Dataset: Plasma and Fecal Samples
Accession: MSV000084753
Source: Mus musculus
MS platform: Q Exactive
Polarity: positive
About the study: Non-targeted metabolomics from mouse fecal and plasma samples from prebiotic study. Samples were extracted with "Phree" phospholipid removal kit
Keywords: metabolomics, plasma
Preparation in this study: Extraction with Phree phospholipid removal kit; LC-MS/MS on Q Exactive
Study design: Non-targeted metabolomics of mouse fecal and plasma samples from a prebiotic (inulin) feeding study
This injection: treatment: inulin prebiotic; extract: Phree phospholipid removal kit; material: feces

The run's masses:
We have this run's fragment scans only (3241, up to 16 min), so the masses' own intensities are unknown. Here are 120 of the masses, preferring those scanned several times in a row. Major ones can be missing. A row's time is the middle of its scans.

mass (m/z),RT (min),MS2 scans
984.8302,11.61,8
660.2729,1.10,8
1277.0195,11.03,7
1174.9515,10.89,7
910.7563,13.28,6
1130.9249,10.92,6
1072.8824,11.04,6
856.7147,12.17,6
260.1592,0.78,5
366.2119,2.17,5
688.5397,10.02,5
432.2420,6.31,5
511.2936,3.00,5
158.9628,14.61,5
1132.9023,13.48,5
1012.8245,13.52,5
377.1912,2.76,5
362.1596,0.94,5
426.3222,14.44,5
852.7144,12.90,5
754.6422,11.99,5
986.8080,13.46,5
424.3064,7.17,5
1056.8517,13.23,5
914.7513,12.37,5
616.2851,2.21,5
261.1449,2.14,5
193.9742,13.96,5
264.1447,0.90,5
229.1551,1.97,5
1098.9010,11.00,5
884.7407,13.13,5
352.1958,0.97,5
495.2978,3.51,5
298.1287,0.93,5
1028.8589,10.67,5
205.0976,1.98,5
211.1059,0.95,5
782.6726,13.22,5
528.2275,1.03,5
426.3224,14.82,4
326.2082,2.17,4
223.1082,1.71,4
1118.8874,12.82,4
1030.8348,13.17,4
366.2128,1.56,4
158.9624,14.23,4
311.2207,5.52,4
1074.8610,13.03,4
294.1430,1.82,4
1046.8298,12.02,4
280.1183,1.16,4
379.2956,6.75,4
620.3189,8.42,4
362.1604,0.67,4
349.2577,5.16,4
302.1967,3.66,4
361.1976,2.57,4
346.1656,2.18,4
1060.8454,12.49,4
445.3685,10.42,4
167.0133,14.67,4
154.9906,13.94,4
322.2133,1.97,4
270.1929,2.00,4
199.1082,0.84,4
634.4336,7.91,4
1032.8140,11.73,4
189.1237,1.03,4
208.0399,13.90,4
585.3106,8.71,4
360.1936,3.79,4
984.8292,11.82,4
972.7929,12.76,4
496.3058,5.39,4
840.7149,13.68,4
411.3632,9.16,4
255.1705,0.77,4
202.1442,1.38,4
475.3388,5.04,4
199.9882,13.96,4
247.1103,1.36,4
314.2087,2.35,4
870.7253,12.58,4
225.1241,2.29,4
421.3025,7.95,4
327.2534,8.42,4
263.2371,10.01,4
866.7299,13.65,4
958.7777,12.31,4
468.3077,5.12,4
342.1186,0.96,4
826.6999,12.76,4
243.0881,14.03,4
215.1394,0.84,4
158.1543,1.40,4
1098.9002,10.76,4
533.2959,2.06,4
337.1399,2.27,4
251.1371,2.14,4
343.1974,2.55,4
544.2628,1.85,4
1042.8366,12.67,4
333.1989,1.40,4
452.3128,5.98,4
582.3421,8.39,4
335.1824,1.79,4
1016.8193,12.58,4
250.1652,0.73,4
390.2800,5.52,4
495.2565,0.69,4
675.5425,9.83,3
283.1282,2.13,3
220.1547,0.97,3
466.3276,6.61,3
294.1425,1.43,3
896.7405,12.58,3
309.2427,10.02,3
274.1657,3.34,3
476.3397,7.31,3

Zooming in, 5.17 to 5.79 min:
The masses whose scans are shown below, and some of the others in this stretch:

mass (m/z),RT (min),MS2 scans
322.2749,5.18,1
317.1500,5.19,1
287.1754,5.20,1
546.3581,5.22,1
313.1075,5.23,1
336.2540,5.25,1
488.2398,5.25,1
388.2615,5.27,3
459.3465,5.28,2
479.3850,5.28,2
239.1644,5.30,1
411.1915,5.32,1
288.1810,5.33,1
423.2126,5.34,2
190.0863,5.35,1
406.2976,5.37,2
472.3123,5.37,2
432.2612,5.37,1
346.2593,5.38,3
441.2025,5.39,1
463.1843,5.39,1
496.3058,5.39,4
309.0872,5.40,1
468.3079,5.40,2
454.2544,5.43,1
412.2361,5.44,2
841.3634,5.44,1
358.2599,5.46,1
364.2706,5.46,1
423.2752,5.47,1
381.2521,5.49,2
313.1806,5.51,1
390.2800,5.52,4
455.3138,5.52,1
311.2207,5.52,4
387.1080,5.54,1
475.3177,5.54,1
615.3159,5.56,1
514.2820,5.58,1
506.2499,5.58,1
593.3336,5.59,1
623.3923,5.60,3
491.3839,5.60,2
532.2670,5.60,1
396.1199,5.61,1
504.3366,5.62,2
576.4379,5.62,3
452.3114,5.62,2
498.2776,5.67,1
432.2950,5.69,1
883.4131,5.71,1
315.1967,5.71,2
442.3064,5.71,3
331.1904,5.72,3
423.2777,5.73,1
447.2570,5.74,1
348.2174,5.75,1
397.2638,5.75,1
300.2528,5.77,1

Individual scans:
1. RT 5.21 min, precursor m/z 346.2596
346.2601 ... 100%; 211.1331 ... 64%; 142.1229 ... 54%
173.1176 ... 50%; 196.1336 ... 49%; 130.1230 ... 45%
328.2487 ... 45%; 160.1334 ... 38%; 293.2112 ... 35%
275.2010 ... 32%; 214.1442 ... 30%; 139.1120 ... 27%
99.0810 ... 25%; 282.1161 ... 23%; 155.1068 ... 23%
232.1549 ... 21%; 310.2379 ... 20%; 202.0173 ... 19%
C18H36NO5+; most likely C18H35NO5 as [M+H]+. No structure assigned. (p = 0.86).
Peak assignments:
- 99.0810 = C6H11O+
- 130.1230 = C7H16NO+
- 139.1120 = C9H15O+
- 142.1229 = C8H16NO+
- 155.1068 = C9H15O2+
- 160.1334 = C8H18NO2+
- 173.1176 = C9H17O3+
- 214.1442 = C11H20NO3+
- 232.1549 = C11H22NO4+
- 275.2010 = C18H27O2+
- 293.2112 = C18H29O3+ (loss of 2 H2O + NH3)
- 310.2379 = C18H32NO3+ (loss of 2 H2O)
- 328.2487 = C18H34NO4+ (loss of H2O)
- 346.2601 = C18H36NO5+ precursor

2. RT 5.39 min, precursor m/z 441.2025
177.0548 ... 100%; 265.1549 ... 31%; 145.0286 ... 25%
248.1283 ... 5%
C24H28N2O6, seen as [M+H]+. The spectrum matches Diferuloyl putrescine, COc1cc(C=CC(=O)NCCCCNC(=O)C=Cc2ccc(O)c(OC)c2)ccc1O (MSI level 2). Class: Benzenoids > Phenols.
Peak assignments:
- 145.0286 = C9H5O2+
- 177.0548 = C10H9O3+ feruloyl acylium
- 248.1283 = C14H18NO3+ (*CCCCNC(=O)C=Cc1ccc(O)c(OC)c1)
- 265.1549 = C14H21N2O3+ (*NCCCCNC(=O)C=Cc1ccc(O)c(OC)c1)

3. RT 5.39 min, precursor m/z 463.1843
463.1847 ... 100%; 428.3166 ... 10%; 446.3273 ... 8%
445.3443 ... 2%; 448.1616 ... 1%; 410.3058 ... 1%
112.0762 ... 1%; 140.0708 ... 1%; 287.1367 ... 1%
Comes out with scan 2, and the two masses fit one molecule, C24H28N2O6, as [M+H]+ there and [M+Na]+ here. That would make the ion C24H28N2NaO6+.

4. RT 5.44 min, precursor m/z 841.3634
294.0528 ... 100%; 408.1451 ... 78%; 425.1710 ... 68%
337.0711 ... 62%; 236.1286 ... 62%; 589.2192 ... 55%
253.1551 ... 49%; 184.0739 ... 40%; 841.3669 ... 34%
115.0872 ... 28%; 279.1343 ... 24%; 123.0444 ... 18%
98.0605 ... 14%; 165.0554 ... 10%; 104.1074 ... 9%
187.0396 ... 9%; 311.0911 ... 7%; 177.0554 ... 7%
By mass alone: 123.0444 C7H7O2+, 115.0872 C5H11N2O+, 104.1074 C5H14NO+, 98.0605 C5H8NO+.

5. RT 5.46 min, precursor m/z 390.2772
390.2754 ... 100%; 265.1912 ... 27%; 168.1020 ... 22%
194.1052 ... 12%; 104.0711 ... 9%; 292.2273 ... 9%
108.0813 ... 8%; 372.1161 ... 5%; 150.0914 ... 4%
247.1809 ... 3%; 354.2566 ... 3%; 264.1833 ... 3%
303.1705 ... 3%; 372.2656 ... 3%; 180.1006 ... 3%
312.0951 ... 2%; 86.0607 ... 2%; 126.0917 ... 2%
Precursor loses 2 H2O to 354.2566. By mass alone: 126.0917 C7H12NO+, 108.0813 C7H10N+, 104.0711 C4H10NO2+, 86.0607 C4H8NO+. Formula candidates: C22H36N3O3+ 0.45.

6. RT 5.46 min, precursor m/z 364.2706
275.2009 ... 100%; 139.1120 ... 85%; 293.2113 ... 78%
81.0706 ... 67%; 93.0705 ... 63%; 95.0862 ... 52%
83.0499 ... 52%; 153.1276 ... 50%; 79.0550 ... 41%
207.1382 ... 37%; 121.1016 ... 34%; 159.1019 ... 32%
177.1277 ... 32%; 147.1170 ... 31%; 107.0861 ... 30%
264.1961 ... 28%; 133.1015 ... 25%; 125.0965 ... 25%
Ion formula probably C18H38NO6+. (p = 0.58).
Peak assignments:
- 79.0550 = C6H7+
- 81.0706 = C6H9+
- 83.0499 = C5H7O+
- 93.0705 = C7H9+
- 95.0862 = C7H11+
- 107.0861 = C8H11+
- 121.1016 = C9H13+
- 125.0965 = C8H13O+
- 133.1015 = C10H13+
- 139.1120 = C9H15O+
- 147.1170 = C11H15+
- 153.1276 = C10H17O+
- 159.1019 = C8H15O3+
- 177.1277 = C12H17O+
- 264.1961 = C16H26NO2+
- 275.2009 = C18H27O2+
- 293.2113 = C18H29O3+

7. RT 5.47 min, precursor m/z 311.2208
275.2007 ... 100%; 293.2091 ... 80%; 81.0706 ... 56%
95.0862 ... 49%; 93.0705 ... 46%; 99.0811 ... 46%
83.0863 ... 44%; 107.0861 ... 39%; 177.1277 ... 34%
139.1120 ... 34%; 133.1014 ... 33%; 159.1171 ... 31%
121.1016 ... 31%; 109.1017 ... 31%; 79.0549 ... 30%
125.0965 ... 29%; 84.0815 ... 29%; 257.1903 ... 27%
Precursor loses 2 H2O to 275.2007, 3 H2O to 257.1903. By mass alone: 139.1120 C9H15O+, 133.1014 C10H13+, 125.0965 C8H13O+, 121.1016 C9H13+, 109.1017 C8H13+, 107.0861 C8H11+, 99.0811 C6H11O+, 95.0862 C7H11+, 93.0705 C7H9+, 84.0815 C5H10N+, 83.0863 C6H11+, 81.0706 C6H9+, 79.0549 C6H7+. Commonly read as 84.0815 (lysine or pipecolate immonium), though other structures fit.

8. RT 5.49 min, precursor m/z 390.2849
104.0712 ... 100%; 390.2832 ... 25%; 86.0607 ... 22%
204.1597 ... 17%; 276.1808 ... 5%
Ion formula probably C20H40NO6+. A better scan would help confirm this. (p = 0.75).
Peak assignments:
- 86.0607 = C4H8NO+
- 104.0712 = C4H10NO2+
- 204.1597 = C10H22NO3+
- 276.1808 = C13H26NO5+
- 390.2832 = C20H40NO6+ precursor

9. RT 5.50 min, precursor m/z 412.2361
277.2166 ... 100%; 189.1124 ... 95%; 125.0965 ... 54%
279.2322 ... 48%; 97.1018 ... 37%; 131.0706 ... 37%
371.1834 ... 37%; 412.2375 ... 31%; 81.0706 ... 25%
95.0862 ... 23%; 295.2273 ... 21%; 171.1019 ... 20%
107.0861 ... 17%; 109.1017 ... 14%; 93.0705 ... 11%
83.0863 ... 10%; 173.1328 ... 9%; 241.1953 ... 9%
Ion formula probably C18H38NO7S+. (p = 0.72).
Peak assignments:
- 81.0706 = C6H9+
- 83.0863 = C6H11+
- 93.0705 = C7H9+
- 95.0862 = C7H11+
- 97.1018 = C7H13+
- 107.0861 = C8H11+
- 109.1017 = C8H13+
- 125.0965 = C8H13O+
- 131.0706 = C6H11O3+
- 171.1019 = C9H15O3+
- 173.1328 = C13H17+
- 189.1124 = C9H17O4+
- 412.2375 = C18H38NO7S+ precursor

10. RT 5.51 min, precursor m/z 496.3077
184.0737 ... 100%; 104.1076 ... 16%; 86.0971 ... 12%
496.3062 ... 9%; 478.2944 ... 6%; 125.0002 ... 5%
By mass alone: 104.1076 C5H14NO+, 86.0971 C5H12N+. Commonly read as 104.1076 (choline), though other structures fit.

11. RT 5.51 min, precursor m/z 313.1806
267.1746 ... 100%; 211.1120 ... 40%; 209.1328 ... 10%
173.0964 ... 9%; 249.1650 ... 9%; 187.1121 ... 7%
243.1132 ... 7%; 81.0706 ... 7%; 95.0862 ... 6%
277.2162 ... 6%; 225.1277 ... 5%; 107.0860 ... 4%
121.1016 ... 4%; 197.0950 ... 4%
Ion formula C20H25O3+; adduct and structure open. (p = 1.00).
Peak assignments:
- 81.0706 = C6H9+
- 95.0862 = C7H11+
- 107.0860 = C8H11+
- 121.1016 = C9H13+
- 173.0964 = C12H13O+
- 187.1121 = C13H15O+
- 209.1328 = C16H17+
- 211.1120 = C15H15O+
- 225.1277 = C16H17O+ (loss of C4H8O2)
- 249.1650 = C19H21+ (loss of CH2O2 + H2O)
- 267.1746 = C19H23O+ (loss of CH2O2)

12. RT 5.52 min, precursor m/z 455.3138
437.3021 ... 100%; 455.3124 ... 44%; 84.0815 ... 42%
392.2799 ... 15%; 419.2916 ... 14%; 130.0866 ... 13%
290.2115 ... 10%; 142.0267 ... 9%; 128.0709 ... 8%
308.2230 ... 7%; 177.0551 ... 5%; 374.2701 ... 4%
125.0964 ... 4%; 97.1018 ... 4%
C24H43N2O6+; most likely C24H42N2O6 as [M+H]+. No structure assigned. (p = 0.71).
Peak assignments:
- 84.0815 = C5H10N+
- 97.1018 = C7H13+
- 125.0964 = C8H13O+
- 128.0709 = C6H10NO2+
- 130.0866 = C6H12NO2+
- 177.0551 = C10H9O3+
- 290.2115 = C18H28NO2+
- 308.2230 = C18H30NO3+
- 374.2701 = C23H36NO3+
- 392.2799 = C23H38NO4+ (loss of CH5NO2)
- 419.2916 = C24H39N2O4+ (loss of 2 H2O)
- 437.3021 = C24H41N2O5+ (loss of H2O)
- 455.3124 = C24H43N2O6+ precursor

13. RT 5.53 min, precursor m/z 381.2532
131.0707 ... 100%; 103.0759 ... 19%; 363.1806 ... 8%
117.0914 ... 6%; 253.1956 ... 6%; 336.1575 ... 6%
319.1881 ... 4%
By mass alone: 131.0707 C6H11O3+, 117.0914 C6H13O2+, 103.0759 C5H11O2+.

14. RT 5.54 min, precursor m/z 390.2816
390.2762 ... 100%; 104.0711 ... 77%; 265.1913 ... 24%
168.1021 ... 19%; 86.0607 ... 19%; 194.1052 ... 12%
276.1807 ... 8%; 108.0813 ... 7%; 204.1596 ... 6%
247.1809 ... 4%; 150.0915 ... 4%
By mass alone: 108.0813 C7H10N+, 104.0711 C4H10NO2+, 86.0607 C4H8NO+.

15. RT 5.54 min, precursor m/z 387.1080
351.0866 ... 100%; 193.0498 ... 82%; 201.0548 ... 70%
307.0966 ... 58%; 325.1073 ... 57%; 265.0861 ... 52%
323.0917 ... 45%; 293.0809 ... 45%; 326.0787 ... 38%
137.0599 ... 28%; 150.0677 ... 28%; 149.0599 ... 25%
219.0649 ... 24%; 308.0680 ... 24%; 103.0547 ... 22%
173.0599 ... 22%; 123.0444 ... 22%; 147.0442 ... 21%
Tentatively DCA-CC, COc1cc(C2Oc3c(OC)cc(C=CC(=O)O)cc3C2C(=O)O)ccc1O or a related isomer (C20H18O8, [M+H]+). (p = 0.69).
Candidates for C20H18O8 [M+H]+, with the chance of each:
- DCA-CC, COc1cc(C2Oc3c(OC)cc(C=CC(=O)O)cc3C2C(=O)O)ccc1O: 15%
- COc1cc(C=C(C(=O)O)C(=Cc2ccc(O)c(OC)c2)C(=O)O)ccc1O: 12%
- none of these: 73%
Peak assignments:
- 103.0547 = C8H7+
- 123.0444 = C7H7O2+
- 137.0599 = C8H9O2+
- 147.0442 = C9H7O2+
- 149.0599 = C9H9O2+
- 150.0677 = C9H10O2+•
- 173.0599 = C11H9O2+
- 193.0498 = C10H9O4+
- 201.0548 = C12H9O3+
- 219.0649 = C12H11O4+
- 265.0861 = C17H13O3+
- 293.0809 = C18H13O4+ (loss of C2H6O4)
- 307.0966 = C19H15O4+ (loss of CH4O4)
- 308.0680 = C18H12O5+•
- 323.0917 = C19H15O5+ (loss of CH2O2 + H2O)
- 325.1073 = C19H17O5+ (loss of CH2O3)
- 326.0787 = C18H14O6+•
- 351.0866 = C20H15O6+ (loss of 2 H2O)

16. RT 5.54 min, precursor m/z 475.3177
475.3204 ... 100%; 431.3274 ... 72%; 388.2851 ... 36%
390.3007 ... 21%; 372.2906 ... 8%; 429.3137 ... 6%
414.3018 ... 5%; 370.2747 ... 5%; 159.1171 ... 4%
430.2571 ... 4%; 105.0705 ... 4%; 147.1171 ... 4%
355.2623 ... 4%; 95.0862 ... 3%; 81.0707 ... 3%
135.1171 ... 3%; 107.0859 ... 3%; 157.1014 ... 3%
Ion formula probably C27H43N2O5+. (p = 0.79).
Peak assignments:
- 81.0707 = C6H9+
- 95.0862 = C7H11+
- 105.0705 = C8H9+
- 107.0859 = C8H11+
- 135.1171 = C10H15+
- 147.1171 = C11H15+
- 157.1014 = C12H13+
- 159.1171 = C12H15+
- 355.2623 = C24H35O2+
- 370.2747 = C24H36NO2+
- 372.2906 = C24H38NO2+
- 388.2851 = C24H38NO3+ (loss of C3H5NO2)
- 390.3007 = C24H40NO3+ (loss of C3H3NO2)
- 414.3018 = C26H40NO3+ (loss of CH3NO2)
- 429.3137 = C26H41N2O3+ (loss of CH2O2)
- 431.3274 = C26H43N2O3+ (loss of CO2)
- 475.3204 = C27H43N2O5+ precursor

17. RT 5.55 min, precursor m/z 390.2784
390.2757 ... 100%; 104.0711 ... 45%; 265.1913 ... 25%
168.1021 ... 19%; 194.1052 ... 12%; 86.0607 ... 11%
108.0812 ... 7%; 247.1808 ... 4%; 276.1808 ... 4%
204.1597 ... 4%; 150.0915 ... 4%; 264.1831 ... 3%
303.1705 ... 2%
By mass alone: 108.0812 C7H10N+, 104.0711 C4H10NO2+, 86.0607 C4H8NO+.

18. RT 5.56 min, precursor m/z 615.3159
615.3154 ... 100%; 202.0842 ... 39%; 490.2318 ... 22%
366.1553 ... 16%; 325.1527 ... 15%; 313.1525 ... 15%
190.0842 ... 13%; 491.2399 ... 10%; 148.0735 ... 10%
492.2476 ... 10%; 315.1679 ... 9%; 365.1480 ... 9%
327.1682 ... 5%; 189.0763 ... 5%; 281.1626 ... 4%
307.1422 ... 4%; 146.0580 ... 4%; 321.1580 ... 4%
[M+Na]+ of C33H44N4O6; best candidate, uncertain: Urobilinogen, CCC1=C(C)C(Cc2[nH]c(Cc3[nH]c(CC4NC(=O)C(C)=C4CC)c(C)c3CCC(=O)O)c(CCC(=O)O)c2C)NC1=O. (p = 0.63). Likely class: Tetrapyrroles and derivatives.
Candidates for C33H44N4O6 [M+Na]+, with the chance of each:
- Urobilinogen, CCC1=C(C)C(Cc2[nH]c(Cc3[nH]c(CC4NC(=O)C(C)=C4CC)c(C)c3CCC(=O)O)c(CCC(=O)O)c2C)NC1=O: 63%
- CCC1=C(C)C(Cc2[nH]c(Cc3[nH]c(CC4NC(=O)C(CC)=C4C)c(C)c3CCC(=O)O)c(CCC(=O)O)c2C)NC1=O: 4%
- none of these: 33%
Peak assignments:
- 146.0580 = C7H9NNaO+
- 148.0735 = C7H11NNaO+
- 189.0763 = C8H13O5+
- 190.0842 = C9H13NNaO2+
- 202.0842 = C10H13NNaO2+
- 490.2318 = C26H33N3NaO5+
- 492.2476 = C26H35N3NaO5+
- 615.3154 = C33H44N4NaO6+ precursor

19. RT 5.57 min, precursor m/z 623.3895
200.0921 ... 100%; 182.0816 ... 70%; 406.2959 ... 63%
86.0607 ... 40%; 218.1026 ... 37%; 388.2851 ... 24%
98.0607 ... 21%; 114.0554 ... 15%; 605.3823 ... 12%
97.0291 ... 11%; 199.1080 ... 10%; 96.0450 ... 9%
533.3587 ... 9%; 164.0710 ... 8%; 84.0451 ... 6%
By mass alone: 114.0554 C5H8NO2+, 98.0607 C5H8NO+, 97.0291 C5H5O2+, 96.0450 C5H6NO+, 86.0607 C4H8NO+, 84.0451 C4H6NO+. Formula candidates: C33H55N2O9+ 0.45.

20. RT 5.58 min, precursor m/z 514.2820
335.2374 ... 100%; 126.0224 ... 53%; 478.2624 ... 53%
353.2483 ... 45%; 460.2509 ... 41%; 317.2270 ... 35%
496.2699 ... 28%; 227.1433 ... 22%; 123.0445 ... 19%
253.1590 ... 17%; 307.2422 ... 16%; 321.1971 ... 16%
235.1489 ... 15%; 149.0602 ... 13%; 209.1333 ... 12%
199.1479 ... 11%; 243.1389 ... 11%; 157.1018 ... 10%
C26H44NO7S+; most likely C26H43NO7S as [M+H]+. No structure assigned. (p = 0.89). Likely class: Steroids and steroid derivatives.
Candidates for C26H43NO7S [M+H]+, with the chance of each:
- 7-oxo-taurodeoxycholate, CC(CCC(=O)NCCS(=O)(=O)O)C1CCC2C3C(=O)CC4CC(O)CCC4(C)C3CC(O)C12C: 7%
- CC(CCC(=O)NCCS(=O)(=O)O)C1CCC2C3C(=O)C(O)C4CC(O)CCC4(C)C3CCC12C (in silico): 6%
- none of these: 87%
Peak assignments:
- 123.0445 = C7H7O2+
- 126.0224 = C2H8NO3S+
- 149.0602 = C9H9O2+
- 157.1018 = C12H13+
- 199.1479 = C15H19+
- 209.1333 = C16H17+
- 227.1433 = C16H19O+
- 235.1489 = C18H19+
- 243.1389 = C16H19O2+
- 253.1590 = C18H21O+
- 307.2422 = C23H31+
- 317.2270 = C24H29+
- 335.2374 = C24H31O+
- 353.2483 = C24H33O2+
- 460.2509 = C26H38NO4S+ (loss of 3 H2O)
- 478.2624 = C26H40NO5S+ (loss of 2 H2O)

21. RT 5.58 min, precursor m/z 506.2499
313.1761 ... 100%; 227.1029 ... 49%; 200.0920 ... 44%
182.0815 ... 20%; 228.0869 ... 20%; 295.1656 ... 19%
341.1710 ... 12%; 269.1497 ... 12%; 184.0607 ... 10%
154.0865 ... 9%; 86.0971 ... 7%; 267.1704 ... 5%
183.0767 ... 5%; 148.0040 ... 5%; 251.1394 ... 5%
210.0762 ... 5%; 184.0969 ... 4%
C25H36N3O8+; most likely C25H35N3O8 as [M+H]+. No structure assigned. This ion alone may not settle the call. (p = 0.79).
Peak assignments:
- 86.0971 = C5H12N+
- 154.0865 = C8H12NO2+
- 182.0815 = C9H12NO3+
- 183.0767 = C8H11N2O3+
- 184.0607 = C8H10NO4+
- 184.0969 = C9H14NO3+
- 200.0920 = C9H14NO4+
- 210.0762 = C10H12NO4+
- 227.1029 = C10H15N2O4+
- 228.0869 = C10H14NO5+
- 251.1394 = C13H19N2O3+
- 267.1704 = C14H23N2O3+
- 269.1497 = C13H21N2O4+
- 295.1656 = C15H23N2O4+
- 313.1761 = C15H25N2O5+
- 341.1710 = C16H25N2O6+

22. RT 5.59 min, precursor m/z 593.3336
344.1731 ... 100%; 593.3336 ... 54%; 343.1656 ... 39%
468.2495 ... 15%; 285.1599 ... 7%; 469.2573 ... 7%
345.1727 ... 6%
Appears at about the same time as scan 18, and together they fit one molecule, C33H44N4O6, as [M+Na]+ there and [M+H]+ here. So this ion is probably C33H45N4O6+.
Candidates for C33H44N4O6 [M+H]+, with the chance of each:
- CCC1=C(C)C(Cc2[nH]c(C=C3N=C(CC4NC(=O)C(C)C4CC)C(C)=C3CCC(=O)O)c(CCC(=O)O)c2C)NC1=O (in silico): 16%
- none of these: 84%
Peak assignments:
- 285.1599 = C17H21N2O2+
- 343.1656 = C19H23N2O4+
- 344.1731 = C19H24N2O4+•
- 468.2495 = C26H34N3O5+
- 593.3336 = C33H45N4O6+ precursor

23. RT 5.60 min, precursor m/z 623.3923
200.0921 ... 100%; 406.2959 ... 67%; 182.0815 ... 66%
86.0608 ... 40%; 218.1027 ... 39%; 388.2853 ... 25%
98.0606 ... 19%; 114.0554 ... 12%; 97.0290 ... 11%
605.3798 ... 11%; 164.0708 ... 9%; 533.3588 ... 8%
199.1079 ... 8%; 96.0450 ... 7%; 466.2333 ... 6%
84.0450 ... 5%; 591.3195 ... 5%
By mass alone: 114.0554 C5H8NO2+, 98.0606 C5H8NO+, 97.0290 C5H5O2+, 96.0450 C5H6NO+, 86.0608 C4H8NO+. Formula candidates: C33H55N2O9+ 0.34.

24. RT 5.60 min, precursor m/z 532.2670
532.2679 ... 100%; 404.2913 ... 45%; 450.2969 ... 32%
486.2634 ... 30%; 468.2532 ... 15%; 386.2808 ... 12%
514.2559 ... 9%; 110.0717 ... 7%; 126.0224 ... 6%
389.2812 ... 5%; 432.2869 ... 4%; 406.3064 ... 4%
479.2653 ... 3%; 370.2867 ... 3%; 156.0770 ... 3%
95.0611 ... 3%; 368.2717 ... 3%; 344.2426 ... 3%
Precursor loses H2O to 514.2559, CH2O2 to 486.2634, CH2O2 + H2O to 468.2532. Formula candidates: C28H42N3O3S2+ 0.54. The first would be C28H41N3O3S2 as [M+H]+. Under C28H42N3O3S2+: peaks explained: 514.2559 C28H40N3O2S2+, 486.2634 C27H40N3OS2+, 468.2532 C27H38N3S2+, 450.2969 C28H40N3S+, 404.2913 C23H38N3O3+, 389.2812 C23H37N2O3+, 386.2808 C23H36N3O2+, 370.2867 C23H36N3O+, 344.2426 C22H34NS+, 156.0770 C6H10N3O2+, 126.0224 C2H8NO3S+, 110.0717 C5H8N3+, 95.0611 C5H7N2+.

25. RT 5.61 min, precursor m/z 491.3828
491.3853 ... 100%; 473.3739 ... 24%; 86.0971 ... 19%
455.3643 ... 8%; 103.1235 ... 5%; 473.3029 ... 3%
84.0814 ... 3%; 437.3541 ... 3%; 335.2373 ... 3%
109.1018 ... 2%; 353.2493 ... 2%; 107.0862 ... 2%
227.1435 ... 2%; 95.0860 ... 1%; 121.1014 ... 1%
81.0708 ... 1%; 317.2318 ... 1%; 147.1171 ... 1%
C29H51N2O4+; most likely C29H50N2O4 as [M+H]+. No structure assigned. (p = 0.89). Likely class: Steroids and steroid derivatives.
Candidates for C29H50N2O4 [M+H]+, with the chance of each:
- CC(CCC(=O)NCCCCCN)C1CCC2C3C(=O)CC4CC(O)CCC4(C)C3CC(O)C12C (in silico): 20%
- none of these: 80%
Peak assignments:
- 81.0708 = C6H9+
- 84.0814 = C5H10N+
- 86.0971 = C5H12N+
- 95.0860 = C7H11+
- 103.1235 = C5H15N2+
- 107.0862 = C8H11+
- 109.1018 = C8H13+
- 121.1014 = C9H13+
- 147.1171 = C11H15+
- 227.1435 = C16H19O+
- 437.3541 = C29H45N2O+ (loss of 3 H2O)
- 455.3643 = C29H47N2O2+ (loss of 2 H2O)
- 473.3739 = C29H49N2O3+ (loss of H2O)
- 491.3853 = C29H51N2O4+ precursor

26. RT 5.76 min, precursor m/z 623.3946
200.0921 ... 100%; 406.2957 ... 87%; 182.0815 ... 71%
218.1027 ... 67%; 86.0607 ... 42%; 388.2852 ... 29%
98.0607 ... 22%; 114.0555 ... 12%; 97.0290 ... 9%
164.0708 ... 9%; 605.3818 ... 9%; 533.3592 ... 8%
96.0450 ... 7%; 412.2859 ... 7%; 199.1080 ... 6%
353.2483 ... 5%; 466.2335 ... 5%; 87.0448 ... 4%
By mass alone: 114.0555 C5H8NO2+, 98.0607 C5H8NO+, 97.0290 C5H5O2+, 96.0450 C5H6NO+, 86.0607 C4H8NO+.

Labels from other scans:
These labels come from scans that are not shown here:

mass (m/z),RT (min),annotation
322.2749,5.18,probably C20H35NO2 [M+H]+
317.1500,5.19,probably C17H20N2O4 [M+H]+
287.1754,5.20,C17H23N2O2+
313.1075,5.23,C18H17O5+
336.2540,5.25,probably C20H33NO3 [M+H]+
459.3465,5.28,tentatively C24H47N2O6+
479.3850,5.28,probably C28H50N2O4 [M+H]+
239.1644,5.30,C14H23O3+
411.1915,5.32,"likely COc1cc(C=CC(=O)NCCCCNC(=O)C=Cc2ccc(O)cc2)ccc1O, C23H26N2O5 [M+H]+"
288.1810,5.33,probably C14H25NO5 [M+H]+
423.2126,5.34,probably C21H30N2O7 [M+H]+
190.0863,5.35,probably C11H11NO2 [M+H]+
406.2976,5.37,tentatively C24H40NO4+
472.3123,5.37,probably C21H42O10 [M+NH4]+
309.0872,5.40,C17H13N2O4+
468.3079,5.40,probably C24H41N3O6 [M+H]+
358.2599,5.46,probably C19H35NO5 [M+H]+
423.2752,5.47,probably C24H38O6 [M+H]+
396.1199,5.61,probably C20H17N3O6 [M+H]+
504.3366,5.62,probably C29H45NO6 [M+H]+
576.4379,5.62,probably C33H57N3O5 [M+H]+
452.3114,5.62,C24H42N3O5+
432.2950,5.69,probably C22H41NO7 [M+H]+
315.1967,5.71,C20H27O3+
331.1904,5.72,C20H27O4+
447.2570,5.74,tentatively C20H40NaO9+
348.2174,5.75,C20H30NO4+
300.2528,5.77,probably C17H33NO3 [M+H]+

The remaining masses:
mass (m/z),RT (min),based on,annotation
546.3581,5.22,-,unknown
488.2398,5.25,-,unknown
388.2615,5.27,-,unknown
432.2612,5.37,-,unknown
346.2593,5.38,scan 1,probably C18H35NO5 [M+H]+
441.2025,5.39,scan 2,"putatively Diferuloyl putrescine, C24H28N2O6 [M+H]+"
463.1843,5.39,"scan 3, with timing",probably [M+Na]+ of the molecule that gives 441.2025 (putatively Diferuloyl putrescine)
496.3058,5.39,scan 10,unknown
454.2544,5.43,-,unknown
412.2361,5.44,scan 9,tentatively C18H38NO7S+
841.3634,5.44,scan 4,unknown
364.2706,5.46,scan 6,tentatively C18H38NO6+
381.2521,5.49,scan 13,unknown
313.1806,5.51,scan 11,C20H25O3+
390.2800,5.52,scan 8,tentatively C20H40NO6+
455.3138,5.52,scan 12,probably C24H42N2O6 [M+H]+
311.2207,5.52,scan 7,unknown
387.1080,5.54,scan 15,"tentatively DCA-CC or an isomer, C20H18O8 [M+H]+"
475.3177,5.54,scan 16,tentatively C27H43N2O5+
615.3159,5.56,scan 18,"tentatively Urobilinogen, C33H44N4O6 [M+Na]+"
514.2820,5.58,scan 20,probably C26H43NO7S [M+H]+
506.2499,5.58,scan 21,probably C25H35N3O8 [M+H]+
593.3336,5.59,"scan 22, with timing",probably [M+H]+ of the molecule that gives 615.3159 (tentatively Urobilinogen)
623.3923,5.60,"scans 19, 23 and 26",unknown
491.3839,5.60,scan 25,probably C29H50N2O4 [M+H]+
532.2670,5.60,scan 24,unknown
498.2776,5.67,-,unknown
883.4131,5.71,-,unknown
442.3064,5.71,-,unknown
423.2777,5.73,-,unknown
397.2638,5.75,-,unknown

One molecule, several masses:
- At 5.39 min, 2 masses probably come from one molecule, putatively Diferuloyl putrescine (C24H28N2O6): 441.2025 [M+H]+ and 463.1843 [M+Na]+.
- At 5.56 min, 2 masses probably come from one molecule, tentatively Urobilinogen (C33H44N4O6): 615.3159 [M+Na]+ and 593.3336 [M+H]+.